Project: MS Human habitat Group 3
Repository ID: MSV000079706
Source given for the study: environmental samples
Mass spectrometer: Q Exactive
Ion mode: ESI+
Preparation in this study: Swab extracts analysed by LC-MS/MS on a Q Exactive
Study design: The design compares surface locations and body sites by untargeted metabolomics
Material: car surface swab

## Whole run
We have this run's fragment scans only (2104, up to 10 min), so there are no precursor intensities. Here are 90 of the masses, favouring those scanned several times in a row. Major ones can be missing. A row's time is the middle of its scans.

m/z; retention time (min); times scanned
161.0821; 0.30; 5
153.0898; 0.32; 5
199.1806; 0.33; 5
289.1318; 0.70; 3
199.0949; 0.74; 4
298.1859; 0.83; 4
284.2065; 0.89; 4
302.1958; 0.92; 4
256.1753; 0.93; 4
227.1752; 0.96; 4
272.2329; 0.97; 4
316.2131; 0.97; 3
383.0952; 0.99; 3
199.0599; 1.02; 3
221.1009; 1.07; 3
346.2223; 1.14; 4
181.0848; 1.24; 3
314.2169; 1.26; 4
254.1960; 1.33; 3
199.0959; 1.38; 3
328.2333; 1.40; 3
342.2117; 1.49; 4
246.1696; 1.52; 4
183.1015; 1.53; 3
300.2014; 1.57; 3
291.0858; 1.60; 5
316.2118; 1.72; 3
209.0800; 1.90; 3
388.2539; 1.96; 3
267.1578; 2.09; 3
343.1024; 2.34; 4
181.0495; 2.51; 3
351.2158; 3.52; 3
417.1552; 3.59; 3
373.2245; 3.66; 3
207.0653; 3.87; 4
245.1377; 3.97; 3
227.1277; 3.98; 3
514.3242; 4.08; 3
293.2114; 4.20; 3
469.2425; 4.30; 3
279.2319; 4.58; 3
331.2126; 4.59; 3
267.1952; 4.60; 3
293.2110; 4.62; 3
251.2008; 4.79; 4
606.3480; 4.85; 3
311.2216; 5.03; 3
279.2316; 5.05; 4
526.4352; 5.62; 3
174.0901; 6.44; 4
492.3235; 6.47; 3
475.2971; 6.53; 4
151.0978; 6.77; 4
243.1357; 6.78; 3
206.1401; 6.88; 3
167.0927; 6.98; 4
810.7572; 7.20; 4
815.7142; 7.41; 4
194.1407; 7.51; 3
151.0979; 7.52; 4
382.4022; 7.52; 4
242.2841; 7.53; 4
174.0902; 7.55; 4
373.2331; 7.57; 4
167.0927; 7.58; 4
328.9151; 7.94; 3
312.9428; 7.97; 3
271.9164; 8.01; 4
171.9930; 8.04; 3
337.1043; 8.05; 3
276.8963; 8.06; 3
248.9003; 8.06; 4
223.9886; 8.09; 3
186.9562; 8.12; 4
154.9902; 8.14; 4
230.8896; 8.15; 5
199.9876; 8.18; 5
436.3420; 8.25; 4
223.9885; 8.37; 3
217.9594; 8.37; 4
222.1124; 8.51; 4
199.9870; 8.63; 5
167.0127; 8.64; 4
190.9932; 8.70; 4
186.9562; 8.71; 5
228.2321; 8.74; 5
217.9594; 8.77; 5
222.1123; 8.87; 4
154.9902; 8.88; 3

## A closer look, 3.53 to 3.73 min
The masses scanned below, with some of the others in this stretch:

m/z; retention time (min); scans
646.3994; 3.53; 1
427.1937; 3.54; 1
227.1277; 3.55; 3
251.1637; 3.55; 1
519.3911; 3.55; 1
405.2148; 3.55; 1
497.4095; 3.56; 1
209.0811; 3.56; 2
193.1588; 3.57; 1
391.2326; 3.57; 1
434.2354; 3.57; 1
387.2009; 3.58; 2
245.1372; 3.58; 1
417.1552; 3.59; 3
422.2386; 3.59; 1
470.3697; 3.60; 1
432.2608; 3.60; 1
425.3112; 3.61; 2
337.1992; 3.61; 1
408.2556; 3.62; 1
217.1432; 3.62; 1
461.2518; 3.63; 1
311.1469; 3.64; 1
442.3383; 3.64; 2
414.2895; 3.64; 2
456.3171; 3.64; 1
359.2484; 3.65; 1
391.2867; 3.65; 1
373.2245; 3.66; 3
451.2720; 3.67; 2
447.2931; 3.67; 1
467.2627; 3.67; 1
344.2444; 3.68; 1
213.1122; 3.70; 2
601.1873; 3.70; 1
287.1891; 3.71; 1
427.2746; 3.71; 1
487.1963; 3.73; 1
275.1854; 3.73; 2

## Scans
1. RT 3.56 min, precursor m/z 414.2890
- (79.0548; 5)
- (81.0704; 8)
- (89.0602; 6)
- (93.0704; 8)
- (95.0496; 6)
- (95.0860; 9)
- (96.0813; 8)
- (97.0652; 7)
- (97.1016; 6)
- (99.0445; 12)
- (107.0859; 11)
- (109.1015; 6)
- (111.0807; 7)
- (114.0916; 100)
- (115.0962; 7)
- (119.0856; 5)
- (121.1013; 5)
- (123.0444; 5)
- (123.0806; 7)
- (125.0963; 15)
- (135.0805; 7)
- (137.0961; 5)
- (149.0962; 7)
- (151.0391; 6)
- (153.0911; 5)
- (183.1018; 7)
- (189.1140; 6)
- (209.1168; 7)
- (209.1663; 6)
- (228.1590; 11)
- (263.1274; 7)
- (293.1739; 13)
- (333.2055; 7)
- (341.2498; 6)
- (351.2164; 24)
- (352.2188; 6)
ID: By mass alone: 125.0963 C8H13O+, 114.0916 C6H12NO+, 111.0807 C7H11O+, 109.1015 C8H13+, 107.0859 C8H11+, 99.0445 C5H7O2+, 97.1016 C7H13+, 97.0652 C6H9O+, 96.0813 C6H10N+, 95.0860 C7H11+, 95.0496 C6H7O+, 93.0704 C7H9+, 89.0602 C4H9O2+, 81.0704 C6H9+, 79.0548 C6H7+.

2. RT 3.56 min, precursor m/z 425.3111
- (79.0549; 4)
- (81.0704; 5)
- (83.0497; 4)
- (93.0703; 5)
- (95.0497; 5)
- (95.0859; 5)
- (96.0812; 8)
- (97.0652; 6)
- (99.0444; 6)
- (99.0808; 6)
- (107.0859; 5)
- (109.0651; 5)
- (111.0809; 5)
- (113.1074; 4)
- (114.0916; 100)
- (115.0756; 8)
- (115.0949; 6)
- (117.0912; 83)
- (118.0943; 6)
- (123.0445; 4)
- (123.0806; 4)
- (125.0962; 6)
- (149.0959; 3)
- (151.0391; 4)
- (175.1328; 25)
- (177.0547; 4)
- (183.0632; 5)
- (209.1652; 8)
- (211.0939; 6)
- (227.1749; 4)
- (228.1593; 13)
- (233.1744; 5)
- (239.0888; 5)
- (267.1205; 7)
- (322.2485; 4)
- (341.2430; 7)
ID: Tentative composition C21H45O8+. Much of the strong signal is not assigned to this ion.

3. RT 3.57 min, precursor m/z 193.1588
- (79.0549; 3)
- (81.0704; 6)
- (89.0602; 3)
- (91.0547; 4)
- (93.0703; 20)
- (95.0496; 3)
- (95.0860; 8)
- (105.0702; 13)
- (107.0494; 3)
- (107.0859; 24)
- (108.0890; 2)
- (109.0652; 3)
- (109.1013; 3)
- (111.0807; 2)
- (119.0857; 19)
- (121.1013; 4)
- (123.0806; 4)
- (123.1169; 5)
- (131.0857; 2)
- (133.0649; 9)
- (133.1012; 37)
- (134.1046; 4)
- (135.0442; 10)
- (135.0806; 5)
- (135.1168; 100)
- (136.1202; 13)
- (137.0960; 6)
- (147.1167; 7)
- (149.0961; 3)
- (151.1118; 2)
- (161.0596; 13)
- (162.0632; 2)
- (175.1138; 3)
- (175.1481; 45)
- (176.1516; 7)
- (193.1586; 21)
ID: C13H21O+; most likely C13H20O as [M+H]+. No structure assigned. (p = 0.80).
Peak formulas, by exact mass:
- 81.0704 = C6H9+
- 91.0547 = C7H7+
- 93.0703 = C7H9+
- 95.0860 = C7H11+ (C6H10O lost)
- 105.0702 = C8H9+ (C5H12O lost)
- 107.0859 = C8H11+ (C5H10O lost)
- 119.0857 = C9H11+ (C4H10O lost)
- 123.0806 = C8H11O+ (C5H10 lost)
- 123.1169 = C9H15+ (C4H6O lost)
- 135.0806 = C9H11O+ (C4H10 lost)
- 135.1168 = C10H15+ (C3H6O lost)
- 137.0960 = C9H13O+ (C4H8 lost)
- 147.1167 = C11H15+ (C2H6O lost)
- 175.1481 = C13H19+ (H2O lost)
- 193.1586 = C13H21O+ precursor
Structure candidates for C13H20O [M+H]+, most likely first:
- Ionone, CC(=O)C=CC1C(C)=CCCC1(C)C (10%)
- 1-(3-methyl-6-prop-1-en-2-ylcyclohex-2-en-1-yl)propan-2-one, C=C(C)C1CCC(C)=CC1CC(C)=O (5%)
- pseudoionone, CC(=O)C=CC=C(C)CCC=C(C)C (4%)
- none of these (81%)

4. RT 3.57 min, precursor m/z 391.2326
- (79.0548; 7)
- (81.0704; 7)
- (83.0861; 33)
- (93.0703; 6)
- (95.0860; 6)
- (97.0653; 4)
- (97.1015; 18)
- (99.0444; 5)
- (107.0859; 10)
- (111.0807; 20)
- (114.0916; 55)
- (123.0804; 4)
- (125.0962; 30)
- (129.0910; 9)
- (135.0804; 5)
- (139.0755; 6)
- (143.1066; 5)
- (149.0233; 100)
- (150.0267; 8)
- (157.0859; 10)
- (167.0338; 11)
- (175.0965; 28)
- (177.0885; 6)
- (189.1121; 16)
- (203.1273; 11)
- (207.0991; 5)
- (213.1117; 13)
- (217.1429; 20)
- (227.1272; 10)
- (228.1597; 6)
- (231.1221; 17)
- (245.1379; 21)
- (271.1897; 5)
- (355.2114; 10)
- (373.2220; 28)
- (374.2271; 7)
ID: Tentative composition C19H35O8+.
Peak formulas, by exact mass:
- 79.0548 = C6H7+
- 81.0704 = C6H9+
- 83.0861 = C6H11+
- 93.0703 = C7H9+
- 95.0860 = C7H11+
- 97.0653 = C6H9O+
- 97.1015 = C7H13+
- 99.0444 = C5H7O2+
- 107.0859 = C8H11+
- 111.0807 = C7H11O+
- 123.0804 = C8H11O+
- 125.0962 = C8H13O+
- 129.0910 = C7H13O2+
- 135.0804 = C9H11O+
- 139.0755 = C8H11O2+
- 143.1066 = C8H15O2+
- 149.0233 = C8H5O3+
- 157.0859 = C8H13O3+
- 167.0338 = C8H7O4+
- 175.0965 = C8H15O4+
- 189.1121 = C9H17O4+
- 203.1273 = C10H19O4+
- 213.1117 = C11H17O4+
- 217.1429 = C11H21O4+
- 245.1379 = C12H21O5+
- 271.1897 = C15H27O4+
- 355.2114 = C19H31O6+ (2 H2O lost)
- 373.2220 = C19H33O7+ (H2O lost)

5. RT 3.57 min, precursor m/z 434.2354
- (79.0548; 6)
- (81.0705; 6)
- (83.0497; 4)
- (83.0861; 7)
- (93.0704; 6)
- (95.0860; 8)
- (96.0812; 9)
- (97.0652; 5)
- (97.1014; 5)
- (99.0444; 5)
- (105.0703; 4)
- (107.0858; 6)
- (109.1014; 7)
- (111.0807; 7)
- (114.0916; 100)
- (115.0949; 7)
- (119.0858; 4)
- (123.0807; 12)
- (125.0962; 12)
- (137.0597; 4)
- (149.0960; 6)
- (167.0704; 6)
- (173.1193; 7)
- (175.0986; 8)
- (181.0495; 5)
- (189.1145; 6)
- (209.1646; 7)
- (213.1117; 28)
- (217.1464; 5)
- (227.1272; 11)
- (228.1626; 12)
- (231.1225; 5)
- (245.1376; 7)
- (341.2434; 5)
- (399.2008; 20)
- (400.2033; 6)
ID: Neutral losses: H2O + NH3 to 399.2008. By mass alone: 123.0807 C8H11O+, 114.0916 C6H12NO+, 111.0807 C7H11O+, 109.1014 C8H13+, 107.0858 C8H11+, 99.0444 C5H7O2+, 97.1014 C7H13+, 96.0812 C6H10N+, 95.0860 C7H11+, 93.0704 C7H9+, 83.0861 C6H11+, 81.0705 C6H9+, 79.0548 C6H7+.

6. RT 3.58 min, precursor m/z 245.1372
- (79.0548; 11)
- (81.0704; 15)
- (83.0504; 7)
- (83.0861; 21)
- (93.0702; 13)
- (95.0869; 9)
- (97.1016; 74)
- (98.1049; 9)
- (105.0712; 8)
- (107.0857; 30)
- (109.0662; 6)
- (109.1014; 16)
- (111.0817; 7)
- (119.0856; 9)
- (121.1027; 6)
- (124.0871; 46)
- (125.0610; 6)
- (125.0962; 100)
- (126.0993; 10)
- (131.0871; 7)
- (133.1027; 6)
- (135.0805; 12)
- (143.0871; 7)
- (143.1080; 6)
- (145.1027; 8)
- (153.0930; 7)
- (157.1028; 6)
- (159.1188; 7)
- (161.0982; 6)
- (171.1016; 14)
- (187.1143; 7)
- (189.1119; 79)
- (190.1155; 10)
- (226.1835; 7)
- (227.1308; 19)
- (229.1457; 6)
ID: By mass alone: 124.0871 C6H10N3+, 119.0856 C9H11+, 109.1014 C8H13+, 107.0857 C8H11+, 97.1016 C7H13+, 93.0702 C7H9+, 83.0861 C6H11+, 81.0704 C6H9+, 79.0548 C6H7+. Ranked ion formulas (unconfirmed): C12H21O5+ 0.15. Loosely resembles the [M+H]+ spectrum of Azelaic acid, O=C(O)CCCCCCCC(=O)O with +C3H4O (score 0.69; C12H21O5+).

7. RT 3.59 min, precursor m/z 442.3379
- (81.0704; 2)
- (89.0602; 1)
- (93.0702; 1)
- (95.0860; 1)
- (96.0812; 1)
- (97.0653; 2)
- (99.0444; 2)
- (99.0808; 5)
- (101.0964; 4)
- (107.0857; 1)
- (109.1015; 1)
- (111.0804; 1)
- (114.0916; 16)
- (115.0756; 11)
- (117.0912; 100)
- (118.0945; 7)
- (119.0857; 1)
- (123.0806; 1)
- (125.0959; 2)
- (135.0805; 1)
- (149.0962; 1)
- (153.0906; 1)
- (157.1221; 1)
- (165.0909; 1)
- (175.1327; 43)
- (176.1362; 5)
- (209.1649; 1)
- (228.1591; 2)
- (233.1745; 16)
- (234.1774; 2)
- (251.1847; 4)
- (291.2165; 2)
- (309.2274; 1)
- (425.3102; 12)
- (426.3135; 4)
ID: Likely PPG (7), CC(O)COC(C)COC(C)COC(C)COC(C)COC(C)COC(C)CO or a close isomer (C21H44O8, [M+NH4]+). (p = 0.79). Class: Organooxygen compounds.
Peak formulas, by exact mass:
- 99.0808 = C6H11O+
- 115.0756 = C6H11O2+
- 117.0912 = C6H13O2+
- 175.1327 = C9H19O3+
- 233.1745 = C12H25O4+
- 425.3102 = C21H45O8+ (NH3 lost)
Structure candidates for C21H44O8 [M+NH4]+, most likely first:
- PPG (7), CC(O)COC(C)COC(C)COC(C)COC(C)COC(C)COC(C)CO (43%)
- OCCCOCCCOCCCOCCCOCCCOCCCOCCCO (10%)
- CC(O)COCC(C)OCC(C)OCC(C)OCC(C)OCC(C)OCC(C)O (7%)
- none of these (40%)

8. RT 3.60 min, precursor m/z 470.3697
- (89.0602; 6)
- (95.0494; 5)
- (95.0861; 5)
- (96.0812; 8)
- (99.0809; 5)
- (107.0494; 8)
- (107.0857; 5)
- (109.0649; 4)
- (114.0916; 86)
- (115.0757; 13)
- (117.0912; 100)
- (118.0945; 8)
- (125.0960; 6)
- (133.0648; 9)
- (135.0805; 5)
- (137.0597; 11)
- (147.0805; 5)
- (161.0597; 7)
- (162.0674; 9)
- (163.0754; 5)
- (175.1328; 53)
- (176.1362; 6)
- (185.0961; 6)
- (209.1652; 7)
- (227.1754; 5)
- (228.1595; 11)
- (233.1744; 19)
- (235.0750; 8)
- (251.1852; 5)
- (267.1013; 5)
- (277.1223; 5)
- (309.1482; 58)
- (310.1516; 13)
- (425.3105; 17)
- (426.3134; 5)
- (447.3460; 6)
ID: Tentative composition C23H52NO8+. This scan alone may not settle the call. (p = 0.71).
Peak formulas, by exact mass:
- 89.0602 = C4H9O2+
- 95.0494 = C6H7O+
- 95.0861 = C7H11+
- 99.0809 = C6H11O+
- 107.0494 = C7H7O+
- 107.0857 = C8H11+
- 109.0649 = C7H9O+
- 115.0757 = C6H11O2+
- 117.0912 = C6H13O2+
- 125.0960 = C8H13O+
- 133.0648 = C9H9O+
- 135.0805 = C9H11O+
- 137.0597 = C8H9O2+
- 147.0805 = C10H11O+
- 161.0597 = C10H9O2+
- 163.0754 = C10H11O2+
- 175.1328 = C9H19O3+
- 185.0961 = C13H13O+
- 228.1595 = C12H22NO3+
- 233.1744 = C12H25O4+
- 251.1852 = C12H27O5+
- 425.3105 = C21H45O8+ (C2H7N lost)

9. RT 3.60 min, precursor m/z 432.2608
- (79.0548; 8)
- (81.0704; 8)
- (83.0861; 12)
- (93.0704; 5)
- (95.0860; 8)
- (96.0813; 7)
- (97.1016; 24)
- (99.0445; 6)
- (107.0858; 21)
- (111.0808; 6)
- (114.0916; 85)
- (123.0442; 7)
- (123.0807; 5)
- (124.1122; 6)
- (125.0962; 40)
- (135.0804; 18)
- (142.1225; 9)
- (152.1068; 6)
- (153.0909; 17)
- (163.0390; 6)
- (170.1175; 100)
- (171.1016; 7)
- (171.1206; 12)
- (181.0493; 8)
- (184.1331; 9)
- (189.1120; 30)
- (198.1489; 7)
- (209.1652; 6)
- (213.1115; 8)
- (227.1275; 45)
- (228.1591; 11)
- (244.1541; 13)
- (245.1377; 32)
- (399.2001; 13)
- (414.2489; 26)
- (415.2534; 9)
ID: Tentative composition C21H38NO8+. This scan alone may not settle the call. (p = 0.59).
Peak formulas, by exact mass:
- 79.0548 = C6H7+
- 81.0704 = C6H9+
- 83.0861 = C6H11+
- 93.0704 = C7H9+
- 95.0860 = C7H11+
- 96.0813 = C6H10N+
- 97.1016 = C7H13+
- 99.0445 = C5H7O2+
- 107.0858 = C8H11+
- 111.0808 = C7H11O+
- 114.0916 = C6H12NO+
- 123.0442 = C7H7O2+
- 123.0807 = C8H11O+
- 124.1122 = C8H14N+
- 125.0962 = C8H13O+
- 135.0804 = C9H11O+
- 142.1225 = C8H16NO+
- 152.1068 = C9H14NO+
- 153.0909 = C9H13O2+
- 163.0390 = C9H7O3+
- 170.1175 = C9H16NO2+
- 171.1016 = C9H15O3+
- 181.0493 = C9H9O4+
- 184.1331 = C10H18NO2+
- 189.1120 = C9H17O4+
- 198.1489 = C11H20NO2+
- 227.1275 = C12H19O4+
- 228.1591 = C12H22NO3+
- 244.1541 = C12H22NO4+
- 245.1377 = C12H21O5+
- 414.2489 = C21H36NO7+ (H2O lost)

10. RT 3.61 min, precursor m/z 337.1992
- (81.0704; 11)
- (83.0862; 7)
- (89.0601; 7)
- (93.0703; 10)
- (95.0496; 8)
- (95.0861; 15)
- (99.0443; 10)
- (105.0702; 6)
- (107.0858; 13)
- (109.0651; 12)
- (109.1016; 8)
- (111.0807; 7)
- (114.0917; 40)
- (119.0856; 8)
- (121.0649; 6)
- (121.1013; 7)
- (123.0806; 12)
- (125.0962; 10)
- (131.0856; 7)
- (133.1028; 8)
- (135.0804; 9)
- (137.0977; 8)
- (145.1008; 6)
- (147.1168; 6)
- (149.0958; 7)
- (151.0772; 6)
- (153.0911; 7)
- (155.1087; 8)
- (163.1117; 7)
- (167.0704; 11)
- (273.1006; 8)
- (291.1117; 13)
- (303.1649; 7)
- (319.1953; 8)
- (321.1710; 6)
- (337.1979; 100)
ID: By mass alone: 147.1168 C11H15+, 145.1008 C11H13+, 131.0856 C10H11+, 123.0806 C8H11O+, 121.1013 C9H13+, 119.0856 C9H11+, 114.0917 C6H12NO+, 111.0807 C7H11O+, 109.1016 C8H13+, 109.0651 C7H9O+, 107.0858 C8H11+, 105.0702 C8H9+, 99.0443 C5H7O2+, 95.0861 C7H11+, 95.0496 C6H7O+, 93.0703 C7H9+, 89.0601 C4H9O2+, 83.0862 C6H11+, 81.0704 C6H9+. Often a marker: 89.0601 (polyethylene glycol unit); isomers are possible.

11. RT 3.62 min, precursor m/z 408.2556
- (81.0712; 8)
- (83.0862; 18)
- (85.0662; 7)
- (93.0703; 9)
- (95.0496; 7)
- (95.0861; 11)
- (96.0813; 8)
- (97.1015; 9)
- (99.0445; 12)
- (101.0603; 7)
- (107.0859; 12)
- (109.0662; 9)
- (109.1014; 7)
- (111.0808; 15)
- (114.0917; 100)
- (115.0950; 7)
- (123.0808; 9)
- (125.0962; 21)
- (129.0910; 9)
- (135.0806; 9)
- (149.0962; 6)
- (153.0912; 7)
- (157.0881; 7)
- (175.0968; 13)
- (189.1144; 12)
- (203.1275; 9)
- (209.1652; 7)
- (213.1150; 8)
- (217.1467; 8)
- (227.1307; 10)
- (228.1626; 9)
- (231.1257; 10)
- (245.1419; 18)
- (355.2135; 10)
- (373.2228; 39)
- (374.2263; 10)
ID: By mass alone: 135.0806 C9H11O+, 123.0808 C8H11O+, 114.0917 C6H12NO+, 111.0808 C7H11O+, 109.1014 C8H13+, 107.0859 C8H11+, 101.0603 C5H9O2+, 99.0445 C5H7O2+, 97.1015 C7H13+, 96.0813 C6H10N+, 95.0861 C7H11+, 95.0496 C6H7O+, 93.0703 C7H9+, 83.0862 C6H11+.

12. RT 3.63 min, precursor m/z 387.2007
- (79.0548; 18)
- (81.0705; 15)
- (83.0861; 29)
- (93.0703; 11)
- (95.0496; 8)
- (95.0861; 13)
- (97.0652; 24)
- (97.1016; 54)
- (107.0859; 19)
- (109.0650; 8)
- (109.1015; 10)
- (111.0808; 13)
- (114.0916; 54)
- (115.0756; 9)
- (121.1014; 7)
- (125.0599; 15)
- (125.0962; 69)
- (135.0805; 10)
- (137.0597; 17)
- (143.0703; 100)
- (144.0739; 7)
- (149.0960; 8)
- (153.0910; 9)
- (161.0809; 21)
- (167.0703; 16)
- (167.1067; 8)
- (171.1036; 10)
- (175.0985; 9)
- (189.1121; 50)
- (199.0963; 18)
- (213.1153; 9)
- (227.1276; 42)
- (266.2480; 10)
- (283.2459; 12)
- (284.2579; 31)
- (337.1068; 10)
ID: By mass alone: 125.0962 C8H13O+, 125.0599 C7H9O2+, 121.1014 C9H13+, 115.0756 C6H11O2+, 114.0916 C6H12NO+, 111.0808 C7H11O+, 109.1015 C8H13+, 109.0650 C7H9O+, 107.0859 C8H11+, 97.1016 C7H13+, 97.0652 C6H9O+, 95.0861 C7H11+, 95.0496 C6H7O+, 93.0703 C7H9+, 83.0861 C6H11+, 81.0705 C6H9+, 79.0548 C6H7+.

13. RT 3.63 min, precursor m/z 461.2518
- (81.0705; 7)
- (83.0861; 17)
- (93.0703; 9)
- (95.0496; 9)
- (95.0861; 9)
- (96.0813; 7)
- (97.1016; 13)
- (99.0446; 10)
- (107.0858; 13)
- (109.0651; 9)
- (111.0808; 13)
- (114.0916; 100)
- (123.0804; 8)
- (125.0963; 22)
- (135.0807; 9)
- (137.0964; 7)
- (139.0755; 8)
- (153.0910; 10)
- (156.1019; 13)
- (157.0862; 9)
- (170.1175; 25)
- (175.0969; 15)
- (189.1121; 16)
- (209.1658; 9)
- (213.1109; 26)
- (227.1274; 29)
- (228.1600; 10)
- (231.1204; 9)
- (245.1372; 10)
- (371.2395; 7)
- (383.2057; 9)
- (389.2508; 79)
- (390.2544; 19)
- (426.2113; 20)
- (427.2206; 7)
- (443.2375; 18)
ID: By mass alone: 157.0862 C8H13O3+, 137.0964 C9H13O+, 135.0807 C9H11O+, 125.0963 C8H13O+, 114.0916 C6H12NO+, 111.0808 C7H11O+, 109.0651 C7H9O+, 107.0858 C8H11+, 99.0446 C5H7O2+, 97.1016 C7H13+, 96.0813 C6H10N+, 95.0861 C7H11+, 95.0496 C6H7O+, 93.0703 C7H9+, 83.0861 C6H11+, 81.0705 C6H9+.

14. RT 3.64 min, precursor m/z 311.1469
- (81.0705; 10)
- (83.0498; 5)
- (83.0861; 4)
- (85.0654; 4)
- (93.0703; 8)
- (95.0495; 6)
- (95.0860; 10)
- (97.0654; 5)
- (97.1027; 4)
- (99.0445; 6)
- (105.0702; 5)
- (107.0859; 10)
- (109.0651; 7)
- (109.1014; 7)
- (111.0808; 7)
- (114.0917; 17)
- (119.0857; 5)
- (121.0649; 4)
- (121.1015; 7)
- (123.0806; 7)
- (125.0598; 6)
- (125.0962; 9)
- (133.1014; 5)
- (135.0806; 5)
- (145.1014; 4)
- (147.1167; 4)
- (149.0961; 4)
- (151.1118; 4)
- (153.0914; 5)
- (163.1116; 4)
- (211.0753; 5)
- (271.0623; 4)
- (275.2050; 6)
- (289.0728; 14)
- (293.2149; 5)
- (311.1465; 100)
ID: The ion is C14H24NaO6+. This ion alone may not settle the call. (p = 0.97).
Peak formulas, by exact mass:
- 81.0705 = C6H9+
- 83.0498 = C5H7O+
- 83.0861 = C6H11+
- 85.0654 = C5H9O+
- 93.0703 = C7H9+
- 95.0495 = C6H7O+
- 95.0860 = C7H11+
- 97.0654 = C6H9O+
- 99.0445 = C5H7O2+
- 105.0702 = C8H9+
- 107.0859 = C8H11+
- 109.0651 = C7H9O+
- 109.1014 = C8H13+
- 111.0808 = C7H11O+
- 119.0857 = C9H11+
- 121.0649 = C8H9O+
- 121.1015 = C9H13+
- 123.0806 = C8H11O+
- 125.0598 = C7H9O2+
- 125.0962 = C8H13O+
- 135.0806 = C9H11O+
- 145.1014 = C11H13+
- 147.1167 = C11H15+
- 149.0961 = C10H13O+
- 151.1118 = C10H15O+
- 153.0914 = C9H13O2+
- 163.1116 = C11H15O+
- 311.1465 = C14H24NaO6+ precursor

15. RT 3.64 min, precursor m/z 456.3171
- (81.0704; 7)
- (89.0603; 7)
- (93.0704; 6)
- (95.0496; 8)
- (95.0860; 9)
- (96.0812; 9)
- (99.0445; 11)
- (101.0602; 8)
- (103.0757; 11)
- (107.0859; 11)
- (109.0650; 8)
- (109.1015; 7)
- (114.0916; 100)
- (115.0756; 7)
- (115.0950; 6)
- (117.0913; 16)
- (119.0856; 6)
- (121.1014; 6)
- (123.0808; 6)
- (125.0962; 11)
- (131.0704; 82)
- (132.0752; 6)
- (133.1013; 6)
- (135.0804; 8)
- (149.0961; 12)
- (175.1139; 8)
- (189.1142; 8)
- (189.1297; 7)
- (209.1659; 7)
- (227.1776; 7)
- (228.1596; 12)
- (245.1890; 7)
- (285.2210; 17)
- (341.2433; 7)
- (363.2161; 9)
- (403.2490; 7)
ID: The ion is C21H46NO9+. This scan alone may not settle the call. (p = 0.94).
Peak formulas, by exact mass:
- 81.0704 = C6H9+
- 89.0603 = C4H9O2+
- 93.0704 = C7H9+
- 95.0496 = C6H7O+
- 95.0860 = C7H11+
- 99.0445 = C5H7O2+
- 101.0602 = C5H9O2+
- 103.0757 = C5H11O2+
- 107.0859 = C8H11+
- 109.0650 = C7H9O+
- 109.1015 = C8H13+
- 115.0756 = C6H11O2+
- 117.0913 = C6H13O2+
- 119.0856 = C9H11+
- 121.1014 = C9H13+
- 123.0808 = C8H11O+
- 125.0962 = C8H13O+
- 131.0704 = C6H11O3+
- 135.0804 = C9H11O+
- 149.0961 = C10H13O+
- 228.1596 = C12H22NO3+

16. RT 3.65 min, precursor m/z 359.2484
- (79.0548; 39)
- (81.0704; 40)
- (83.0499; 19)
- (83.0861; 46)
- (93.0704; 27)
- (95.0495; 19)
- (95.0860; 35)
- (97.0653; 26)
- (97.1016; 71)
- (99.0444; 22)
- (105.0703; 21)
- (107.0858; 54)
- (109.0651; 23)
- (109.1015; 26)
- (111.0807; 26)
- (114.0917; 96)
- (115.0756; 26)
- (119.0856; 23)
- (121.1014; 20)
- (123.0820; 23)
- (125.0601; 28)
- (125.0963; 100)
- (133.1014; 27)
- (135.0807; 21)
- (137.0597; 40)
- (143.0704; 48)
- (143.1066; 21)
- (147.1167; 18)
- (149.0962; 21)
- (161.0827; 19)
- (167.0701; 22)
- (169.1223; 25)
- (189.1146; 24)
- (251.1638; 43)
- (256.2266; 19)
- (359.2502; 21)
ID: By mass alone: 147.1167 C11H15+, 135.0807 C9H11O+, 125.0963 C8H13O+, 125.0601 C7H9O2+, 121.1014 C9H13+, 119.0856 C9H11+, 115.0756 C6H11O2+, 114.0917 C6H12NO+, 111.0807 C7H11O+, 109.1015 C8H13+, 109.0651 C7H9O+, 107.0858 C8H11+, 105.0703 C8H9+, 99.0444 C5H7O2+, 97.1016 C7H13+, 97.0653 C6H9O+, 95.0860 C7H11+, 95.0495 C6H7O+, 93.0704 C7H9+, 83.0861 C6H11+, 83.0499 C5H7O+, 81.0704 C6H9+, 79.0548 C6H7+.

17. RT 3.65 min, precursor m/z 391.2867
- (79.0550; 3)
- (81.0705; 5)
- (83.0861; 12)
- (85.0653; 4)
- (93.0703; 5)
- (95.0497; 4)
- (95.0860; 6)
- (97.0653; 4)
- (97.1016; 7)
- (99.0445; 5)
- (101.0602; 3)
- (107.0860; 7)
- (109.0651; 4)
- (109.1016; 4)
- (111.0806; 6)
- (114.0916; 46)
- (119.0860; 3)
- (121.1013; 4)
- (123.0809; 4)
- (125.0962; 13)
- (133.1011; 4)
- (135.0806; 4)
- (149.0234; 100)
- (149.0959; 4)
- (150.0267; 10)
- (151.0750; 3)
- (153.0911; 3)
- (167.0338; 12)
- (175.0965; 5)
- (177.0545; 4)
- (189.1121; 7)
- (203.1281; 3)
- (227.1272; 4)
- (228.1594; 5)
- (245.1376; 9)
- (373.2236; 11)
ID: By mass alone: 114.0916 C6H12NO+, 111.0806 C7H11O+, 107.0860 C8H11+, 99.0445 C5H7O2+, 97.1016 C7H13+, 95.0860 C7H11+, 83.0861 C6H11+, 81.0705 C6H9+.

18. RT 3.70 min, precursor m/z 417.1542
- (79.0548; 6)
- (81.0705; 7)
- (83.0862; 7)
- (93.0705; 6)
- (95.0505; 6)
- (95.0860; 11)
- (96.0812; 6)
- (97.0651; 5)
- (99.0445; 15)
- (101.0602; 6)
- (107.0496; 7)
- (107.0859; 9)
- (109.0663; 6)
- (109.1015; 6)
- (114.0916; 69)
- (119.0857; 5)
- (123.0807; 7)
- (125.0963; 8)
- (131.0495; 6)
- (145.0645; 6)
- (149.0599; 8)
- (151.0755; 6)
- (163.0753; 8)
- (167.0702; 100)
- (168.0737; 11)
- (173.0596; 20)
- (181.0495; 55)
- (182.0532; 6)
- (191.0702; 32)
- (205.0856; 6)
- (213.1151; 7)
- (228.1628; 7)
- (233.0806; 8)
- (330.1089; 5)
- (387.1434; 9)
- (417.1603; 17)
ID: The ion is C22H25O8+. This scan alone may not settle the call. (p = 0.96).
Peak formulas, by exact mass:
- 79.0548 = C6H7+
- 81.0705 = C6H9+
- 83.0862 = C6H11+
- 93.0705 = C7H9+
- 95.0860 = C7H11+
- 97.0651 = C6H9O+
- 99.0445 = C5H7O2+
- 101.0602 = C5H9O2+
- 107.0496 = C7H7O+
- 107.0859 = C8H11+
- 109.1015 = C8H13+
- 119.0857 = C9H11+
- 123.0807 = C8H11O+
- 125.0963 = C8H13O+
- 131.0495 = C9H7O+
- 145.0645 = C10H9O+
- 149.0599 = C9H9O2+
- 151.0755 = C9H11O2+
- 163.0753 = C10H11O2+
- 167.0702 = C9H11O3+
- 173.0596 = C11H9O2+
- 181.0495 = C9H9O4+
- 191.0702 = C11H11O3+
- 205.0856 = C12H13O3+
- 233.0806 = C13H13O4+
- 387.1434 = C21H23O7+ (CH2O lost)
- 417.1603 = C22H25O8+ precursor

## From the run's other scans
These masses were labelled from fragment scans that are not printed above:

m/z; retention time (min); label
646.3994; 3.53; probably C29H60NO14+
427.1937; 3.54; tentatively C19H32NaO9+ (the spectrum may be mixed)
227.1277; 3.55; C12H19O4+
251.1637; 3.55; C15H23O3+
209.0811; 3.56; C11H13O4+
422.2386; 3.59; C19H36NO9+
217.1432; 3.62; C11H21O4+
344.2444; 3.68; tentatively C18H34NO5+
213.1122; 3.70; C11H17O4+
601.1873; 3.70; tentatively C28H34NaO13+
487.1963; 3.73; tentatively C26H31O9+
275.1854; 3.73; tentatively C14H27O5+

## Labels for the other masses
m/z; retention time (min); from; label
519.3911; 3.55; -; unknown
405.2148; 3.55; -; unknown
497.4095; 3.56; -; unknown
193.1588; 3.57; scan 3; probably C13H20O [M+H]+
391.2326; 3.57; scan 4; tentatively C19H35O8+
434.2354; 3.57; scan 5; unknown
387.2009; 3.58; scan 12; unknown
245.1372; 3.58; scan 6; unknown
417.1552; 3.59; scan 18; probably C22H25O8+
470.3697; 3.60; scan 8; tentatively C23H52NO8+
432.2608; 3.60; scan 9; tentatively C21H38NO8+
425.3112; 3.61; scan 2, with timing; probably [M+H]+ of the molecule that gives 442.3383 (likely PPG (7) or an isomer), usually a lab contaminant
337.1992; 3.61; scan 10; unknown
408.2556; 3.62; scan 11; unknown
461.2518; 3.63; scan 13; unknown
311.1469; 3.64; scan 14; probably C14H24NaO6+
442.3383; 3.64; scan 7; likely PPG (7) or an isomer, C21H44O8 [M+NH4]+, usually a lab contaminant
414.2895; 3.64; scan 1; unknown
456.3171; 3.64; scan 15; probably C21H46NO9+
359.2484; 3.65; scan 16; unknown
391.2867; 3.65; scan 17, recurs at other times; unknown (perhaps background, or a peak's tail)
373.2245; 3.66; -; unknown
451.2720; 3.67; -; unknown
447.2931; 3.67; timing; probably [M+Na]+ of the molecule that gives 442.3383 (likely PPG (7) or an isomer), usually a lab contaminant
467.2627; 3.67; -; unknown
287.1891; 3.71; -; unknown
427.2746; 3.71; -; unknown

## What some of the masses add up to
- At 3.64 min, 3 masses probably come from one molecule, likely PPG (7) or an isomer (C21H44O8), usually a lab contaminant: 442.3383 [M+NH4]+, 425.3112 [M+H]+ and 447.2931 [M+Na]+.